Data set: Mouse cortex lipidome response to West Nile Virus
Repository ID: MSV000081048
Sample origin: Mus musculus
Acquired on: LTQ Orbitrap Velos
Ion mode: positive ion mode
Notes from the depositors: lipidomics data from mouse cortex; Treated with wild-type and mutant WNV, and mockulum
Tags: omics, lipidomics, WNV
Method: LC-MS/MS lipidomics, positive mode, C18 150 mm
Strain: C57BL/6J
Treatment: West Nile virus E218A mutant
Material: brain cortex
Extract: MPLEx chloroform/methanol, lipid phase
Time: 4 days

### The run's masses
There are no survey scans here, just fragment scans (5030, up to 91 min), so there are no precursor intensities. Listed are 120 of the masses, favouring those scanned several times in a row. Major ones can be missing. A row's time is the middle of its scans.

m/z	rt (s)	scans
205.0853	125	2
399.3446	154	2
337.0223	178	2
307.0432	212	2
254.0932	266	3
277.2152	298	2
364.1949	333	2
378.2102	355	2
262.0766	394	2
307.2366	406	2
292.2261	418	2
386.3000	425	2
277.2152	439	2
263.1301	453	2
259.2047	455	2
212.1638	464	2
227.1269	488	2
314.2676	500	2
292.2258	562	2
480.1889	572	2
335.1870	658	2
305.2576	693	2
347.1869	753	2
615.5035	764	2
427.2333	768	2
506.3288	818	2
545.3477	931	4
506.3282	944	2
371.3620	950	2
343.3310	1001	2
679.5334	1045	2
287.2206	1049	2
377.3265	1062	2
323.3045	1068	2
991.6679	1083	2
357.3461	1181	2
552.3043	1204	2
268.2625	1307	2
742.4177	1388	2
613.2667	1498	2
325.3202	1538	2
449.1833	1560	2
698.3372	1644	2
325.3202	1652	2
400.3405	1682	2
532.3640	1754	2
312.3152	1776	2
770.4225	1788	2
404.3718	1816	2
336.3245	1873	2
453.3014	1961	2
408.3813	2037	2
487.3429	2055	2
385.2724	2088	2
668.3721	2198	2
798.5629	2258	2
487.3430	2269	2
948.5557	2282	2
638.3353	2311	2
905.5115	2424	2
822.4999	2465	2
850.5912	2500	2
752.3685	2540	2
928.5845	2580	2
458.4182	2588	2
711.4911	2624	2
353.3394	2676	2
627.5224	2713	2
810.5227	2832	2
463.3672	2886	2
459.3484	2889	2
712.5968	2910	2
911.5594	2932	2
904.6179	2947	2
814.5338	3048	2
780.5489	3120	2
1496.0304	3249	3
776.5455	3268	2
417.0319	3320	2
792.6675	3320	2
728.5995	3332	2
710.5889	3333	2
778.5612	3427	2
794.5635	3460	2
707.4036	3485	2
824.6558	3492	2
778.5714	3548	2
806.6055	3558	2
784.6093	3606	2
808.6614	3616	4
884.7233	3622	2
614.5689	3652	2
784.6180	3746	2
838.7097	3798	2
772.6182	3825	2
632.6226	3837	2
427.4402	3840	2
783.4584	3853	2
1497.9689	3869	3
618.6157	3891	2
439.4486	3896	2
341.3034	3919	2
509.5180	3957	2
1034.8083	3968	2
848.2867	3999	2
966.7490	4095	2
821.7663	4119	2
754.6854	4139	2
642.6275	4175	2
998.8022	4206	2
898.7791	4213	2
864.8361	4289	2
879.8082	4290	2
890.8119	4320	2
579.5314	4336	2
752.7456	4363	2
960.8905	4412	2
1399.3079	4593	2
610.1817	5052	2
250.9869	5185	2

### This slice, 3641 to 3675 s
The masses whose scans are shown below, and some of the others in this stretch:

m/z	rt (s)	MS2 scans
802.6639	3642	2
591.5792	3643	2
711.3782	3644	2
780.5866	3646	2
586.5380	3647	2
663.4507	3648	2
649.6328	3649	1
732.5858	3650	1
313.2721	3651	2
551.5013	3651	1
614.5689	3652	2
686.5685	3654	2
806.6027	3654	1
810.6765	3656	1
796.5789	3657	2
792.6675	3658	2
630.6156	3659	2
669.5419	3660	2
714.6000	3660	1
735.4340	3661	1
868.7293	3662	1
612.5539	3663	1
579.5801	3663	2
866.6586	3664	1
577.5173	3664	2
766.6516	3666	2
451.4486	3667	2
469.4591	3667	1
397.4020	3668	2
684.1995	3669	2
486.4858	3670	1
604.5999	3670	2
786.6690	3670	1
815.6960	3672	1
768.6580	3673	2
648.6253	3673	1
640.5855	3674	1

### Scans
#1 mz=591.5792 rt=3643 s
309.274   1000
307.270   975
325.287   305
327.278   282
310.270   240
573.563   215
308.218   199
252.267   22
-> Ion formula C38H75N2O2+; adduct and structure open. This scan alone may not settle the call. Some main peaks are unassigned, so the spectrum may be mixed.

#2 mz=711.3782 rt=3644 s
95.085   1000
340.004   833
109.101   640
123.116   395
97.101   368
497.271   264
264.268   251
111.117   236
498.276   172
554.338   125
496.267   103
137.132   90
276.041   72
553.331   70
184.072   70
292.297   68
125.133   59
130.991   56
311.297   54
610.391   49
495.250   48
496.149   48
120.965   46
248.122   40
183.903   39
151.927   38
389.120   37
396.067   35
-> By mass alone: 137.132 C10H17+, 125.133 C9H17+, 123.116 C9H15+, 111.117 C8H15+, 109.101 C8H13+, 97.101 C7H13+, 95.085 C7H11+.

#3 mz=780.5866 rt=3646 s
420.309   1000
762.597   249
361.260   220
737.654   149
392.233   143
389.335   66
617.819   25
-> Tentative composition C45H83NO7P+. This scan alone may not settle the call.
Peaks:
- m/z 361.260 C22H35NO3+•
- m/z 392.233 C22H35NO3P+
- m/z 420.309 C25H42NO4+

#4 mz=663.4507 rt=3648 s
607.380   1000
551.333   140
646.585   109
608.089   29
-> Tentative composition C42H64O4P+. Some main peaks are unassigned, so the spectrum may be mixed.

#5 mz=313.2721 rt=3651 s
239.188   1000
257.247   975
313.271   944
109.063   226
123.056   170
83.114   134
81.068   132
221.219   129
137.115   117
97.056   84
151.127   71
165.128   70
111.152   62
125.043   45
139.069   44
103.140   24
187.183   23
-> Tentative composition C19H37O3+. This scan alone may not settle the call.

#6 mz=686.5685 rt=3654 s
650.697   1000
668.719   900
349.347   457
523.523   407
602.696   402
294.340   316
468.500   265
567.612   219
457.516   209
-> Ion formula C43H76NO5+; adduct and structure open. This scan alone may not settle the call.

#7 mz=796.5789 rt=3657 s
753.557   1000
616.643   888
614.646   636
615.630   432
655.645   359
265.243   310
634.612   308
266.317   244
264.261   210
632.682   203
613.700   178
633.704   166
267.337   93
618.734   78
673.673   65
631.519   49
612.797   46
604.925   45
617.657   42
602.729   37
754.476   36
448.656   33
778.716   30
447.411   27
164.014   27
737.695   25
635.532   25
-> Tentative composition C43H84NNaO8P+. This scan alone may not settle the call. Some main peaks are unassigned, so the spectrum may be mixed.

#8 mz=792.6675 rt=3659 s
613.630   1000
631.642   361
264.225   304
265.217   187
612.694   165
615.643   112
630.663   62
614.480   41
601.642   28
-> Tentatively the lipid HexCer 42:2;O2 (C48H91NO8, [M+H-H2O]+). This scan alone may not settle the call.
Peaks:
- m/z 613.630 C43H81O+
- m/z 615.643 C43H83O+

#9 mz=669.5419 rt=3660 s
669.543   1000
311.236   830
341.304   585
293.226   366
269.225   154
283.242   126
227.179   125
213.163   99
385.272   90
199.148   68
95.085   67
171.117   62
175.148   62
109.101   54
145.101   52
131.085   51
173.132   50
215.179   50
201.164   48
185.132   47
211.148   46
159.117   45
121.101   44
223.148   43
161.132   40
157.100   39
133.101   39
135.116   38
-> [M+H]+ of DG 18:0_22:6, C43H72O5; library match, given at the level the spectrum supports. Double-bond positions are not determined. Class: diacylglycerol.
Peaks:
- m/z 95.085 C7H11+
- m/z 109.101 C8H13+
- m/z 121.101 C9H13+
- m/z 131.085 C10H11+
- m/z 133.101 C10H13+
- m/z 135.116 C10H15+
- m/z 145.101 C11H13+
- m/z 157.100 C12H13+
- m/z 159.117 C12H15+
- m/z 161.132 C12H17+
- m/z 171.117 C13H15+
- m/z 173.132 C13H17+
- m/z 175.148 C13H19+
- m/z 185.132 C14H17+
- m/z 199.148 C15H19+
- m/z 201.164 C15H21+
- m/z 211.148 C16H19+
- m/z 213.163 C16H21+
- m/z 215.179 C16H23+
- m/z 223.148 C17H19+
- m/z 227.179 C17H23+
- m/z 269.225 C20H29+
- m/z 283.242 C21H31+
- m/z 293.226 C22H29+
- m/z 311.236 C22H31O+
- m/z 341.304 C21H41O3+
- m/z 385.272 C25H37O3+
- m/z 669.543 precursor

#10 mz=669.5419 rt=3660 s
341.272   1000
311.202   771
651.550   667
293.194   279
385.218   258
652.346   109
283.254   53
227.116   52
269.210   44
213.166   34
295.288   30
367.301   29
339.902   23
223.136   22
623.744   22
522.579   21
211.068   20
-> Ion formula C43H73O5+; adduct and structure open. This scan alone may not settle the call. Some main peaks are unassigned, so the spectrum may be mixed.

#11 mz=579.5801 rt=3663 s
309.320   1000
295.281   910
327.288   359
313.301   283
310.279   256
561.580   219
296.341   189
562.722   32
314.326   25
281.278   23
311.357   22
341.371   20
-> Ion formula C37H75N2O2+; adduct and structure open. This scan alone may not settle the call. Some main peaks are unassigned, so the spectrum may be mixed.

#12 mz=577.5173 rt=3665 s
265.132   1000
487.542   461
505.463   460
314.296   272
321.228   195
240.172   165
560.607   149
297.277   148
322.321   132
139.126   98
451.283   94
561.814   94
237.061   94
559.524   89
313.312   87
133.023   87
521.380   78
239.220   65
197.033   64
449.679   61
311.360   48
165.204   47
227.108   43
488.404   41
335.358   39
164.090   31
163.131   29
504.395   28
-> Ion formula C37H69O4+; adduct and structure open. This scan alone may not settle the call.

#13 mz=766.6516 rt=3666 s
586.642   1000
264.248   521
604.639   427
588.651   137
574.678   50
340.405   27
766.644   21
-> Ion C46H88NO7+, likely [M+H-H2O]+ of C46H89NO8; structure open. This scan alone may not settle the call.
Peaks:
- m/z 604.639 C41H82NO+

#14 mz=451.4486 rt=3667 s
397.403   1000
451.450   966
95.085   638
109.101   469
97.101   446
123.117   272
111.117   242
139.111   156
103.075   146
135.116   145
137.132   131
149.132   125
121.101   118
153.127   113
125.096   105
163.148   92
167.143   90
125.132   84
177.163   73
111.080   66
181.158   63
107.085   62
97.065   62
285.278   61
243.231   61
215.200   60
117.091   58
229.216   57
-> Tentative composition C30H59O2+. Another ion of the same compound would help confirm this.
Peaks:
- m/z 95.085 C7H11+
- m/z 97.065 C6H9O+
- m/z 97.101 C7H13+
- m/z 103.075 C5H11O2+
- m/z 107.085 C8H11+
- m/z 109.101 C8H13+
- m/z 111.080 C7H11O+
- m/z 111.117 C8H15+
- m/z 117.091 C6H13O2+
- m/z 121.101 C9H13+
- m/z 123.117 C9H15+
- m/z 125.096 C8H13O+
- m/z 125.132 C9H17+
- m/z 135.116 C10H15+
- m/z 137.132 C10H17+
- m/z 139.111 C9H15O+
- m/z 149.132 C11H17+
- m/z 153.127 C10H17O+
- m/z 163.148 C12H19+
- m/z 167.143 C11H19O+
- m/z 177.163 C13H21+
- m/z 181.158 C12H21O+
- m/z 215.200 C13H27O2+
- m/z 229.216 C14H29O2+
- m/z 243.231 C15H31O2+
- m/z 285.278 C18H37O2+
- m/z 397.403 C26H53O2+
- m/z 451.450 precursor

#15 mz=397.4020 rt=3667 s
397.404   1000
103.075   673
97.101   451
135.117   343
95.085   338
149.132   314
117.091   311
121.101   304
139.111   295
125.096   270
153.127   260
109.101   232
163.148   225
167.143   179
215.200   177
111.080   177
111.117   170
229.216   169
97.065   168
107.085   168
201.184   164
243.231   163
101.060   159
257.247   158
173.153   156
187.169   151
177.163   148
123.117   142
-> Tentative composition C26H53O2+. Class: Fatty Acyls.
Peaks:
- m/z 95.085 C7H11+
- m/z 97.065 C6H9O+
- m/z 97.101 C7H13+
- m/z 101.060 C5H9O2+
- m/z 103.075 C5H11O2+
- m/z 107.085 C8H11+
- m/z 109.101 C8H13+
- m/z 111.080 C7H11O+
- m/z 111.117 C8H15+
- m/z 117.091 C6H13O2+
- m/z 121.101 C9H13+
- m/z 123.117 C9H15+
- m/z 125.096 C8H13O+
- m/z 135.117 C10H15+
- m/z 139.111 C9H15O+
- m/z 149.132 C11H17+
- m/z 153.127 C10H17O+
- m/z 163.148 C12H19+
- m/z 167.143 C11H19O+
- m/z 173.153 C10H21O2+
- m/z 177.163 C13H21+
- m/z 187.169 C11H23O2+
- m/z 201.184 C12H25O2+
- m/z 215.200 C13H27O2+
- m/z 229.216 C14H29O2+
- m/z 243.231 C15H31O2+
- m/z 257.247 C16H33O2+
- m/z 397.404 precursor

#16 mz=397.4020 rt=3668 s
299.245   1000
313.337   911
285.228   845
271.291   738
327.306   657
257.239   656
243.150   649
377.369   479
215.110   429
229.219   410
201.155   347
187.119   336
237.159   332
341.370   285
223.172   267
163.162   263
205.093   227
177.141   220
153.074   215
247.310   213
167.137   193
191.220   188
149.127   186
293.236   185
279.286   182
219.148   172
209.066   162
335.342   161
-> Tentative composition C26H53O2+. Some main peaks are unassigned, so the spectrum may be mixed.

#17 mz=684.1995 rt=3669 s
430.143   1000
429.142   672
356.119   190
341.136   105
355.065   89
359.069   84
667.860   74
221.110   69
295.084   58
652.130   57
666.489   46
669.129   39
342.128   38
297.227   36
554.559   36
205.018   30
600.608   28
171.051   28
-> Reads as siloxane background ion. This scan alone may not settle the call.

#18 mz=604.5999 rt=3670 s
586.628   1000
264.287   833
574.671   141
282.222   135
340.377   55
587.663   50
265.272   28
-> Tentative composition C40H78NO2+. This scan alone may not settle the call. Some main peaks are unassigned, so the spectrum may be mixed.

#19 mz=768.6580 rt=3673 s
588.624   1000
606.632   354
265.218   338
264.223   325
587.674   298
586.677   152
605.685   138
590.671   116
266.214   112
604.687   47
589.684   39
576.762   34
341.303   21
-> Tentative composition C46H88NO7+. The selected precursor is its M+2 isotope peak.

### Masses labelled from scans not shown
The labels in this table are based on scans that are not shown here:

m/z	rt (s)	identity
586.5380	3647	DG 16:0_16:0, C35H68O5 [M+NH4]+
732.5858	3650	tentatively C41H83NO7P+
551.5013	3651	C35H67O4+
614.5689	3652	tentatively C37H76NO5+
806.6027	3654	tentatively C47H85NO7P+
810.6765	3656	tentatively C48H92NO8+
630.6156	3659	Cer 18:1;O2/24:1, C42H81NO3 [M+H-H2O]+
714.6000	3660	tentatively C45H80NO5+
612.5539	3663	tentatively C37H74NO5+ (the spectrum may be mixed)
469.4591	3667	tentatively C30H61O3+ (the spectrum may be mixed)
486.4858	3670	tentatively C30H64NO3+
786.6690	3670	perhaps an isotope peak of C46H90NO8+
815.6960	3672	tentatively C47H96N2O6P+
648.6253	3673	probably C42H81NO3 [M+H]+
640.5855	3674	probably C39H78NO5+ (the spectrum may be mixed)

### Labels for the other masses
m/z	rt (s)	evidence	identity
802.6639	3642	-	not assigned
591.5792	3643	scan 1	probably C38H75N2O2+ (the spectrum may be mixed)
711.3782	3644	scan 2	not assigned
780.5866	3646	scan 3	tentatively C45H83NO7P+
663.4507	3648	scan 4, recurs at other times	tentatively C42H64O4P+ (the spectrum may be mixed) (perhaps background, or a peak's tail)
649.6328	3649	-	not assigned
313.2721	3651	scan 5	tentatively C19H37O3+
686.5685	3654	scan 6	probably C43H76NO5+
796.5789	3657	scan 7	tentatively C43H84NNaO8P+ (the spectrum may be mixed)
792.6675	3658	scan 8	tentatively HexCer 42:2;O2, C48H91NO8 [M+H-H2O]+
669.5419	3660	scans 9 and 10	putatively DG 18:0_22:6, C43H72O5 [M+H]+
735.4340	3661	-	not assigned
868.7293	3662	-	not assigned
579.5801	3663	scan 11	probably C37H75N2O2+ (the spectrum may be mixed)
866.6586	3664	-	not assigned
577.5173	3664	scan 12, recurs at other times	probably C37H69O4+ (perhaps background, or a peak's tail)
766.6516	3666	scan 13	probably C46H89NO8 [M+H-H2O]+
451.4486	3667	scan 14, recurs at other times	tentatively C30H59O2+ (perhaps background, or a peak's tail)
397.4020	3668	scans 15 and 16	tentatively C26H53O2+
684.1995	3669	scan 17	probably a siloxane background ion
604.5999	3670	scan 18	tentatively C40H78NO2+ (the spectrum may be mixed)
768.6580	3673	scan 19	perhaps an isotope peak of C46H88NO7+